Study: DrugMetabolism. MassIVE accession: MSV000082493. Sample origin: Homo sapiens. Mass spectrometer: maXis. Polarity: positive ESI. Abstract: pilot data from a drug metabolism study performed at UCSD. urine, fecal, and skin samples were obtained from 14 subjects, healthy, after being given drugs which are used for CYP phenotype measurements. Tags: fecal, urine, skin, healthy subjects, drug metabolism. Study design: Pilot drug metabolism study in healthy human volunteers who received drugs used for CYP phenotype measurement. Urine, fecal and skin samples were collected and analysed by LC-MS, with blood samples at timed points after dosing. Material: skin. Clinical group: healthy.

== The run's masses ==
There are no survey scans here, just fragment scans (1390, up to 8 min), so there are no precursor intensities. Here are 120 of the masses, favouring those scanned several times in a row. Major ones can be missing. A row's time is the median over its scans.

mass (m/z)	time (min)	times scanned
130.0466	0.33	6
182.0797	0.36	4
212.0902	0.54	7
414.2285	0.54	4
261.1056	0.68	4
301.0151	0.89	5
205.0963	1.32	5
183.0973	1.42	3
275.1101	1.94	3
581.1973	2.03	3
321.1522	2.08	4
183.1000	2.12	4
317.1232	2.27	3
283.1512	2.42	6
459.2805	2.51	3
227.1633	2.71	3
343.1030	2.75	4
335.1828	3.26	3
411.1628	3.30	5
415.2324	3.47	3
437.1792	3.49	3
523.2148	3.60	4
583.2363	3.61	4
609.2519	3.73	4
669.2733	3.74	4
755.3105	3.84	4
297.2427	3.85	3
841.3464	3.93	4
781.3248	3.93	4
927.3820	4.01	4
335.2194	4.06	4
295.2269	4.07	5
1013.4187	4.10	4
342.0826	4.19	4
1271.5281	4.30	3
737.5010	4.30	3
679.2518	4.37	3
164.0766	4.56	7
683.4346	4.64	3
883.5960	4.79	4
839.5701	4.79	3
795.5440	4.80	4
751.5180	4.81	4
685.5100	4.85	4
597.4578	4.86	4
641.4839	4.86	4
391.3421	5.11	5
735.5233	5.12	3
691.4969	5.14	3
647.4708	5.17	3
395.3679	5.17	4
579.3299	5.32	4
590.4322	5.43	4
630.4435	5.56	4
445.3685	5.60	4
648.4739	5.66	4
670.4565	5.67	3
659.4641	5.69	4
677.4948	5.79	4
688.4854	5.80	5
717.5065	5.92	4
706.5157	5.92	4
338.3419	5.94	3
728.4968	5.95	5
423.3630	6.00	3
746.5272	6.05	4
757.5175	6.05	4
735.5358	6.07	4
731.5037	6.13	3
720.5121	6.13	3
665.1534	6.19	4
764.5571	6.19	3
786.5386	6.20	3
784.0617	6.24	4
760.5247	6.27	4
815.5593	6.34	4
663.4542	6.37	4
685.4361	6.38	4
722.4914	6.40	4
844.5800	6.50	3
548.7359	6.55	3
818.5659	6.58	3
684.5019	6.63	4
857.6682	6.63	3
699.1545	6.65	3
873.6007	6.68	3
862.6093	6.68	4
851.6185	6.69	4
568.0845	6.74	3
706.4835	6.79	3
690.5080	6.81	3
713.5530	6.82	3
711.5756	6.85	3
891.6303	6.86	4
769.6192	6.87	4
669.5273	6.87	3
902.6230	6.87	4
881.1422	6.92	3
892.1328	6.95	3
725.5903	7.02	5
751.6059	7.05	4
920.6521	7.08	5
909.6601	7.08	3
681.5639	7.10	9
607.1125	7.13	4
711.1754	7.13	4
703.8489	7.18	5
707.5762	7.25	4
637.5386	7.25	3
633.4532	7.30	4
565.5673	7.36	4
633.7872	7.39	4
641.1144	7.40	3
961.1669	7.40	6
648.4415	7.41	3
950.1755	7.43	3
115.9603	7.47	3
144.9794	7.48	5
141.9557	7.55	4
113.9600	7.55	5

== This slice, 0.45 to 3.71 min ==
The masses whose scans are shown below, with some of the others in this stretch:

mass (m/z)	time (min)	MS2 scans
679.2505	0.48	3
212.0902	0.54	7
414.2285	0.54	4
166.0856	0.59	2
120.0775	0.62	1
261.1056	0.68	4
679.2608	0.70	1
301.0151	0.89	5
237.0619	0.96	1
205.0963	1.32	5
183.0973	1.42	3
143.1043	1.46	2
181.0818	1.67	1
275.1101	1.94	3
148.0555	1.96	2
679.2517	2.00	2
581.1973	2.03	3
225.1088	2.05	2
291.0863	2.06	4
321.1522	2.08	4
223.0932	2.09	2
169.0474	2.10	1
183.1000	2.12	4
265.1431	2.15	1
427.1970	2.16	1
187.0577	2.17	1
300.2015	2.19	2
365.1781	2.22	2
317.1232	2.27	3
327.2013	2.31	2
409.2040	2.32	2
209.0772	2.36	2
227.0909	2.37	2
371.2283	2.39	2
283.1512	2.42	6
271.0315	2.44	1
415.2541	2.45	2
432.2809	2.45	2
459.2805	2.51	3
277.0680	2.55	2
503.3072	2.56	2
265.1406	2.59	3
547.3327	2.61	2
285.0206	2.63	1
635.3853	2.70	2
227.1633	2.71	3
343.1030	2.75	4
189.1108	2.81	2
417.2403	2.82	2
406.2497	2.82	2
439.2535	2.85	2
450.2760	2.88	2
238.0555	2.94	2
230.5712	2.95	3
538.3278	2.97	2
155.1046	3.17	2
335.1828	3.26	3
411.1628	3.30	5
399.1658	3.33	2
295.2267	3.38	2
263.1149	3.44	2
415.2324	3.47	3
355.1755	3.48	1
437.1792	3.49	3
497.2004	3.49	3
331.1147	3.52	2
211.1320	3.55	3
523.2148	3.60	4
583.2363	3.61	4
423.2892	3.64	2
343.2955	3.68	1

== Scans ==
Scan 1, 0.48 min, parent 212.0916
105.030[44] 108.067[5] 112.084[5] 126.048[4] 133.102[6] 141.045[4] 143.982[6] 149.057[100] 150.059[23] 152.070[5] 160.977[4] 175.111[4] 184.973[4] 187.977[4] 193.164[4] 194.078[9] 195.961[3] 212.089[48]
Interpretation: Best ion formula, uncertain: C10H14NO4+. Some main peaks are unassigned, so the spectrum may be mixed.

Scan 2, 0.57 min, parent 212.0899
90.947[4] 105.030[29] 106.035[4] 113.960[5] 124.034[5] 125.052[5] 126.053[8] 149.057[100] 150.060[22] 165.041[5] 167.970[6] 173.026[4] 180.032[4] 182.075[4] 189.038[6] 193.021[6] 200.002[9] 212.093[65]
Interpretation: Likely formula C10H10O4 ([M+NH4]+, ion C10H14NO4+). Estimated probability 0.74.
Candidates for C10H10O4 [M+NH4]+, with the chance of each: 19% 2-formyloxyethyl benzoate, O=COCCOC(=O)c1ccccc1 (in silico) | 81% other
Peak formulas, by exact mass: 212.093 C10H14NO4+ precursor | 149.057 C9H9O2+ (CH5NO2 lost)

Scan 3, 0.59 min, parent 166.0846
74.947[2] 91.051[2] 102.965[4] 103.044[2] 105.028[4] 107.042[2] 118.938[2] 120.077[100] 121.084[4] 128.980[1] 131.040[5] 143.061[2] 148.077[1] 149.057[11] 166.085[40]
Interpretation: Best ion formula, uncertain: C9H12NO2+. This scan alone may not settle the call.

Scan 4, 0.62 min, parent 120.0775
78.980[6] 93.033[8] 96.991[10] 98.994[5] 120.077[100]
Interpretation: Best ion formula, uncertain: C3H10N3O2+. This scan alone may not settle the call.

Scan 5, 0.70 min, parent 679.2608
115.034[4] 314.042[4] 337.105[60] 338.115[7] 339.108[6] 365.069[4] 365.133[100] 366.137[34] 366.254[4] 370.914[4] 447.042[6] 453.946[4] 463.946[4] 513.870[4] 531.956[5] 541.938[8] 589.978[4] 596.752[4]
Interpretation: Candidate ion formulas, none certain: C33H43O15+, score 0.35.

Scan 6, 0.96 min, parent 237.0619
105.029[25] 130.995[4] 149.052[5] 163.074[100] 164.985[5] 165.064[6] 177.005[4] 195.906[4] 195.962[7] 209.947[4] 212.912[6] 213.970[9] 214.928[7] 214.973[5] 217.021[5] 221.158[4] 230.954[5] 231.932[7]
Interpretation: Candidate ion formulas, none certain: C9H9N4O4+, score 0.47.

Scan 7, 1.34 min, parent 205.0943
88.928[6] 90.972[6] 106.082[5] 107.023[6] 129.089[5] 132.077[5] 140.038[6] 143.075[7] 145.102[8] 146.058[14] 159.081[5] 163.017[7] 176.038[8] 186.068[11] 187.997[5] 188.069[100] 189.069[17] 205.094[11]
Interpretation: Candidate ion formulas, none certain: C9H12F3N2+, score 0.23.

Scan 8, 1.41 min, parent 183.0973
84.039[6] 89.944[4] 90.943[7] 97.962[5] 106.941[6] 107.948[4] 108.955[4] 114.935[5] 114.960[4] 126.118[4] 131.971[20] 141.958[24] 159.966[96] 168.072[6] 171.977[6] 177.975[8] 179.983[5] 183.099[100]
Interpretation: Likely inorganic or metal-containing ion. This scan alone may not settle the call. Estimated probability 0.78.

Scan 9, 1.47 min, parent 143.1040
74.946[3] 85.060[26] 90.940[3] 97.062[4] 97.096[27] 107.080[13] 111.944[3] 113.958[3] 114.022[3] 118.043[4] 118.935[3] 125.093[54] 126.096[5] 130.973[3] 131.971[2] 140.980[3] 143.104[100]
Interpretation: Best ion formula, uncertain: C6H16NaO2+. Another ion of the same compound would help confirm this.

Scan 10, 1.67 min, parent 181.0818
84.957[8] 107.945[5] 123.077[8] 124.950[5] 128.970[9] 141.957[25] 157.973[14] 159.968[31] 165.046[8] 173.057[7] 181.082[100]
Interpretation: Likely inorganic or metal-containing ion. This scan alone may not settle the call. Estimated probability 0.69.

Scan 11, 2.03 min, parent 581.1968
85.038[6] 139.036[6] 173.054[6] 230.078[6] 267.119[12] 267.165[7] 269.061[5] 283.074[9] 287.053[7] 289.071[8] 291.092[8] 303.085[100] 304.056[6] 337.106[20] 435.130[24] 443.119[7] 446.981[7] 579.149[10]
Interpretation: Fragments with one fitting formula: 173.054 C6H9N2O4+, 85.038 C3H5N2O+.

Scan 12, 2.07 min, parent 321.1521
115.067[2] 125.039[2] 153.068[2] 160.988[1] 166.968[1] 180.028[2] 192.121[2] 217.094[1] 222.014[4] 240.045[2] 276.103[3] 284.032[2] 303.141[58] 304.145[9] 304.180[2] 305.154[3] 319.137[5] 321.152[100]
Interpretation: Losses from the precursor: H2O to 303.141.

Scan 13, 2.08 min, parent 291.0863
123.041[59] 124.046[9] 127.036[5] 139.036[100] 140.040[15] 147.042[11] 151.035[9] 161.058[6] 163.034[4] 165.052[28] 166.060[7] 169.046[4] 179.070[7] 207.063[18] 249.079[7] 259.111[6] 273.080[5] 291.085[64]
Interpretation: Ion formula C15H15O6+; adduct and structure open. This scan alone may not settle the call. Some main peaks are unassigned, so the spectrum may be mixed.

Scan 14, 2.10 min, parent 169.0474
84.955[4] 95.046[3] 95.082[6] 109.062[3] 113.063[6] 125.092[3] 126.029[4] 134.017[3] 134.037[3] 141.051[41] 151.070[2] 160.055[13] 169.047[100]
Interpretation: Best ion formula, uncertain: C6H10NaO4+. This scan alone may not settle the call. Estimated probability 0.76.
Peak formulas, by exact mass: 169.047 C6H10NaO4+ precursor | 141.051 C5H10NaO3+ (CO lost) | 95.046 C4H8NaO+ (C2H2O3 lost)

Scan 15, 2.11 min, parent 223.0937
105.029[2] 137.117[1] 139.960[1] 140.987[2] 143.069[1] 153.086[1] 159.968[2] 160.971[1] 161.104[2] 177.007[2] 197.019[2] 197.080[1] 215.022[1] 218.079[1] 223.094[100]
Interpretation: Best ion formula, uncertain: C10H16NaO4+. This scan alone may not settle the call.

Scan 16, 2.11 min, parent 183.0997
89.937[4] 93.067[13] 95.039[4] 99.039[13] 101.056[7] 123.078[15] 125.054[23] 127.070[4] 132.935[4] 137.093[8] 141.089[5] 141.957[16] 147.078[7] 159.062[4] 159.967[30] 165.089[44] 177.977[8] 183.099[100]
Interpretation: Ion formula C10H15O3+; adduct and structure open. This scan alone may not settle the call.

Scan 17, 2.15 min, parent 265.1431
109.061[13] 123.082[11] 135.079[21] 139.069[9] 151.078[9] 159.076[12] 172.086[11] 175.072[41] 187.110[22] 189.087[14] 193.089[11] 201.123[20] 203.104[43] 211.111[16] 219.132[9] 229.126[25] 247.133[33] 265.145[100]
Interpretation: Ion formula C15H21O4+; adduct and structure open.

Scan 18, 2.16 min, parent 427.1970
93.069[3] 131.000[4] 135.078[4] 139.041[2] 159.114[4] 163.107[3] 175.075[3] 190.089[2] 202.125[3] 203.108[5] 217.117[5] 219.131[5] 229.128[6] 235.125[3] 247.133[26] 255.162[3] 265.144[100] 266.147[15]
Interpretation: Likely formula C21H30O9 ([M+H]+, ion C21H31O9+). This scan alone may not settle the call. Estimated probability 0.76.
Peak formulas, by exact mass: 265.144 C15H21O4+ (C6H10O5 lost) | 247.133 C15H19O3+ (C6H12O6 lost) | 203.108 C13H15O2+ | 135.078 C9H11O+

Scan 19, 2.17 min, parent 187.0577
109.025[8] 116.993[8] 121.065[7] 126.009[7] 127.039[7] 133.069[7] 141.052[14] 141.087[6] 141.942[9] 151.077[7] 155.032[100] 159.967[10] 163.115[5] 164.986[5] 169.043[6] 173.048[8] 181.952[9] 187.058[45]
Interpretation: Best ion formula, uncertain: C6H12NaO5+. Estimated probability 0.62.
Peak formulas, by exact mass: 187.058 C6H12NaO5+ precursor | 155.032 C5H8NaO4+ (CH4O lost) | 141.052 C5H10NaO3+ (CH2O2 lost) | 127.039 C6H7O3+ | 109.025 C4H6NaO2+ (C2H6O3 lost)

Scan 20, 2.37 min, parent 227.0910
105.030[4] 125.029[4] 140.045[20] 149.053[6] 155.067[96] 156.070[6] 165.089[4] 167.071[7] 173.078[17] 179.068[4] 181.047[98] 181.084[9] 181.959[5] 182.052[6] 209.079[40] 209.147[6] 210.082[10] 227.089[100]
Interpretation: Likely formula C11H14O5 ([M+H]+, ion C11H15O5+). Estimated probability 0.97. Likely class: Organooxygen compounds.
Candidates for C11H14O5 [M+H]+, with the chance of each: 33% COc1cc(C(=O)CCO)cc(OC)c1O | 15% 3-hydroxy-1-(2-hydroxy-4,5-dimethoxyphenyl)propan-1-one, COc1cc(O)c(C(=O)CCO)cc1OC | 6% 3-hydroxy-1-(3-hydroxy-4,5-dimethoxyphenyl)propan-1-one, COc1cc(C(=O)CCO)cc(O)c1OC | 3% 3-hydroxy-1-(2-hydroxy-4,6-dimethoxyphenyl)propan-1-one, COc1cc(O)c(C(=O)CCO)c(OC)c1 | 43% other
Peak formulas, by exact mass: 227.089 C11H15O5+ precursor | 209.079 C11H13O4+ (H2O lost) | 181.084 C10H13O3+ (CH2O2 lost) | 181.047 C9H9O4+ (C2H6O lost) | 179.068 C10H11O3+ (CH4O2 lost) | 167.071 C9H11O3+ (C2H4O2 lost) | 165.089 C10H13O2+ (CH2O3 lost)

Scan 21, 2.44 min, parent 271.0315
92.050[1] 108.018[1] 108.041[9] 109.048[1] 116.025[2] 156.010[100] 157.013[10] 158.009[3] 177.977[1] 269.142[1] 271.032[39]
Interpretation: C9H10N4O2S2, seen as [M+H]+. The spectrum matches sulfamethizole, Cc1nnc(NS(=O)(=O)c2ccc(N)cc2)s1 (MSI level 2).
Peak formulas, by exact mass: 271.032 C9H11N4O2S2+ precursor | 158.009 C6H8NS2+ (C3H3N3O2 lost) | 92.050 C6H6N+ from *c1ccc(N)cc1

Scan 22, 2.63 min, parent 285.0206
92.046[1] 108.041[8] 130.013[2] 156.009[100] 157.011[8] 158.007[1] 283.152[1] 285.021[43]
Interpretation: [M+H]+ of C10H9ClN4O2S: Sulfachloropyridazine, Nc1ccc(S(=O)(=O)Nc2ccc(Cl)nn2)cc1. Estimated probability 0.91. Likely class: Benzene and substituted derivatives.
Candidates for C10H9ClN4O2S [M+H]+, with the chance of each: 91% Sulfachloropyridazine, Nc1ccc(S(=O)(=O)Nc2ccc(Cl)nn2)cc1 | 4% Sulfaclozine, Nc1ccc(S(=O)(=O)Nc2cncc(Cl)n2)cc1 | 5% other

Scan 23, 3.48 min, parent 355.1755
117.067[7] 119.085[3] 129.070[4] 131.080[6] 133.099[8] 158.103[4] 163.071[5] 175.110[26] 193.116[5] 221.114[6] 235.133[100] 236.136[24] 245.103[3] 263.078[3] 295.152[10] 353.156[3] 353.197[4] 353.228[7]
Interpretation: Likely formula C18H26O7 ([M+H]+, ion C18H27O7+). Estimated probability 0.91.
Candidates for C18H26O7 [M+H]+, with the chance of each: 10% CC(=O)OCC(OC(C)=O)C(OC(C)=O)C1CC(C)=C(C)CC1C=O | 90% other
Peak formulas, by exact mass: 295.152 C16H23O5+ (C2H4O2 lost) | 235.133 C14H19O3+ (C4H8O4 lost) | 175.110 C12H15O+ (C6H12O6 lost) | 133.099 C10H13+ | 129.070 C10H9+

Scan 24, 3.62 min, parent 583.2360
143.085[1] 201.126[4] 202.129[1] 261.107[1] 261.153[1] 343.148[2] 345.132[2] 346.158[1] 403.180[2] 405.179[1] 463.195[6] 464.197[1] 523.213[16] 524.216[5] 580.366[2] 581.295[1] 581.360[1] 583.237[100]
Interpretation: Best ion formula, uncertain: C26H40NaO13+. This scan alone may not settle the call. Estimated probability 0.71.
Peak formulas, by exact mass: 583.237 C26H40NaO13+ precursor | 523.213 C24H36NaO11+ (C2H4O2 lost) | 403.180 C15H31O12+ (C11H9NaO lost) | 345.132 C17H22NaO6+ | 343.148 C18H24NaO5+ | 261.107 C13H18NaO4+ | 143.085 C11H11+

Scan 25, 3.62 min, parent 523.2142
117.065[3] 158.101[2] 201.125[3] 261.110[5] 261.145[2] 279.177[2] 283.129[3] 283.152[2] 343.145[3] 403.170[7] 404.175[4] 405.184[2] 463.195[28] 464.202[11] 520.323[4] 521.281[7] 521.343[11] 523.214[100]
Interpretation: Best ion formula, uncertain: C24H36NaO11+. Estimated probability 0.66.
Peak formulas, by exact mass: 523.214 C24H36NaO11+ precursor | 405.184 C20H30NaO7+ (C4H6O4 lost) | 279.177 C13H27O6+

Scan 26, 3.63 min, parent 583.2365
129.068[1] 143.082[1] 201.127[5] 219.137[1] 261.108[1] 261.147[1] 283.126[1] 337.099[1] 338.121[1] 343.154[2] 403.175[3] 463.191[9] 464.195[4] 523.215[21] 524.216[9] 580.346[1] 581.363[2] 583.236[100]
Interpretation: Best ion formula, uncertain: C26H40NaO13+. Estimated probability 0.72.
Peak formulas, by exact mass: 583.236 C26H40NaO13+ precursor | 403.175 C20H28NaO7+ (C6H12O6 lost) | 343.154 C18H24NaO5+ | 337.099 C9H21O13+ | 283.126 C16H20NaO3+ | 261.108 C13H18NaO4+ | 201.127 C14H17O+

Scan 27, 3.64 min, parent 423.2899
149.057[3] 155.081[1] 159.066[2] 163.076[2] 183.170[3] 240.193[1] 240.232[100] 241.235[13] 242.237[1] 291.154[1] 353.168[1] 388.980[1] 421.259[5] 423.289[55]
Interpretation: [M+H]+ of C20H42N2O5S; probably CCCCCCCCCCCC(=O)NCCC[N+](C)(C)CC(O)CS(=O)(=O)[O-] or a near isomer. Estimated probability 0.77. Likely class: Fatty Acyls.
Peak formulas, by exact mass: 423.289 C20H43N2O5S+ precursor | 240.232 C15H30NO+ (C5H13NO4S lost)

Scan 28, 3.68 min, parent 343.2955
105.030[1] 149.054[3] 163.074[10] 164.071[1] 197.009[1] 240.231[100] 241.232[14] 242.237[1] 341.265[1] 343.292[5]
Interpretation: Ion formula C19H39N2O3+; adduct and structure open. Estimated probability 1.00.
Peak formulas, by exact mass: 343.292 C19H39N2O3+ precursor | 240.231 C15H30NO+ (C4H9NO2 lost) | 163.074 C10H11O2+

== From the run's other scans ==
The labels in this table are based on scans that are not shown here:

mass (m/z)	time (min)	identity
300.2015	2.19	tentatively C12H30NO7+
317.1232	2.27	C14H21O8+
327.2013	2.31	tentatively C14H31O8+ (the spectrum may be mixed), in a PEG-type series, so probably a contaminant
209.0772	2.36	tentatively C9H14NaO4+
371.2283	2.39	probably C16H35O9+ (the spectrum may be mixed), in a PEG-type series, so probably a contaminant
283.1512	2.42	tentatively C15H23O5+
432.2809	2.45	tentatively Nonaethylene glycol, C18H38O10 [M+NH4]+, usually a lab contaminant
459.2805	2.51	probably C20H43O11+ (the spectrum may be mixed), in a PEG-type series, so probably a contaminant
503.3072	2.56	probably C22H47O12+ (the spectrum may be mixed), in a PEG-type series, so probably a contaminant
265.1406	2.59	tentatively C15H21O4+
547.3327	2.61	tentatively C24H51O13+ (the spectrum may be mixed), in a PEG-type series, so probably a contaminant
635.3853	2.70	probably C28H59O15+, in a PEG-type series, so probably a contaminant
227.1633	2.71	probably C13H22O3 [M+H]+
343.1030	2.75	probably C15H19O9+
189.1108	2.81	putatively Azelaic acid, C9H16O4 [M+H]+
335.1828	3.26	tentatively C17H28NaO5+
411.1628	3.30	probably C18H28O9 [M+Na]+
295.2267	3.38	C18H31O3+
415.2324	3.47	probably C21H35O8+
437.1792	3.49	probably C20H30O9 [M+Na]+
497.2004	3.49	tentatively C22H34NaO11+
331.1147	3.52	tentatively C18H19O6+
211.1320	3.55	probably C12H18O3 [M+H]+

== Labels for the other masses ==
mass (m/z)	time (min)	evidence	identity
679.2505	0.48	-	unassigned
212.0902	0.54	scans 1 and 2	probably C10H10O4 [M+NH4]+
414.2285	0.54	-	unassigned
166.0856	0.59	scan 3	tentatively C9H12NO2+
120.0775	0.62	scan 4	tentatively C3H10N3O2+
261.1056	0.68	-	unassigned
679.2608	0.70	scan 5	unassigned
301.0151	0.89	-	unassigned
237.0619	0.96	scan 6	unassigned
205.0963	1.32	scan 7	unassigned
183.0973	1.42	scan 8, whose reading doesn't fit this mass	unassigned
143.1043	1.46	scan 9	tentatively C6H16NaO2+
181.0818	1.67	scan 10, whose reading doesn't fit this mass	unassigned
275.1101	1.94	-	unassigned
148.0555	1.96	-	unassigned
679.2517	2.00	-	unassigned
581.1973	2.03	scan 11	unassigned
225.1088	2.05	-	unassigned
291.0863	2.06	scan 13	probably C15H15O6+ (the spectrum may be mixed)
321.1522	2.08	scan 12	unassigned
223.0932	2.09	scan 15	tentatively C10H16NaO4+
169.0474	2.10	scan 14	tentatively C6H10NaO4+
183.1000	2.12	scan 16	probably C10H15O3+
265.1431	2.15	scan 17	probably C15H21O4+
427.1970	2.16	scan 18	probably C21H30O9 [M+H]+
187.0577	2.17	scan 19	tentatively C6H12NaO5+
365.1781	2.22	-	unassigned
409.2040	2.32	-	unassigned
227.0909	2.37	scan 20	probably C11H14O5 [M+H]+
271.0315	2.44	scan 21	putatively sulfamethizole, C9H10N4O2S2 [M+H]+, often an added standard
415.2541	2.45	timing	probably [M+H]+ of the molecule that gives 432.2809 (tentatively Nonaethylene glycol), usually a lab contaminant
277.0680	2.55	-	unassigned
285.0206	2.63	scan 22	Sulfachloropyridazine, C10H9ClN4O2S [M+H]+, often an added standard
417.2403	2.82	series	probably an ethoxylated polymer, in a series with steps of C2H4O
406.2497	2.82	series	probably an ethoxylated polymer, in a series with steps of C2H4O
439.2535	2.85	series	probably an ethoxylated polymer, in a series with steps of C2H4O
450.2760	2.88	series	probably an ethoxylated polymer, in a series with steps of C2H4O
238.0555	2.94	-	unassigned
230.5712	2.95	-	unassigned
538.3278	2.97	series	probably an ethoxylated polymer, in a series with steps of C2H4O
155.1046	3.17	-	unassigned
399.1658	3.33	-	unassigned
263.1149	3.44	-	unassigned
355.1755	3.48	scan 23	probably C18H26O7 [M+H]+
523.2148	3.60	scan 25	tentatively C24H36NaO11+
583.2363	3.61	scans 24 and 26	tentatively C26H40NaO13+
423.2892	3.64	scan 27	likely CCCCCCCCCCCC(=O)NCCC[N+](C)(C)CC(O)CS(=O)(=O)[O-] or an isomer, C20H42N2O5S [M+H]+, usually a lab contaminant
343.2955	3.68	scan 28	C19H39N2O3+

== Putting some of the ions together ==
- At 2.45 min, 2 masses probably come from one molecule, tentatively Nonaethylene glycol (C18H38O10), usually a lab contaminant: 432.2809 [M+NH4]+ and 415.2541 [M+H]+.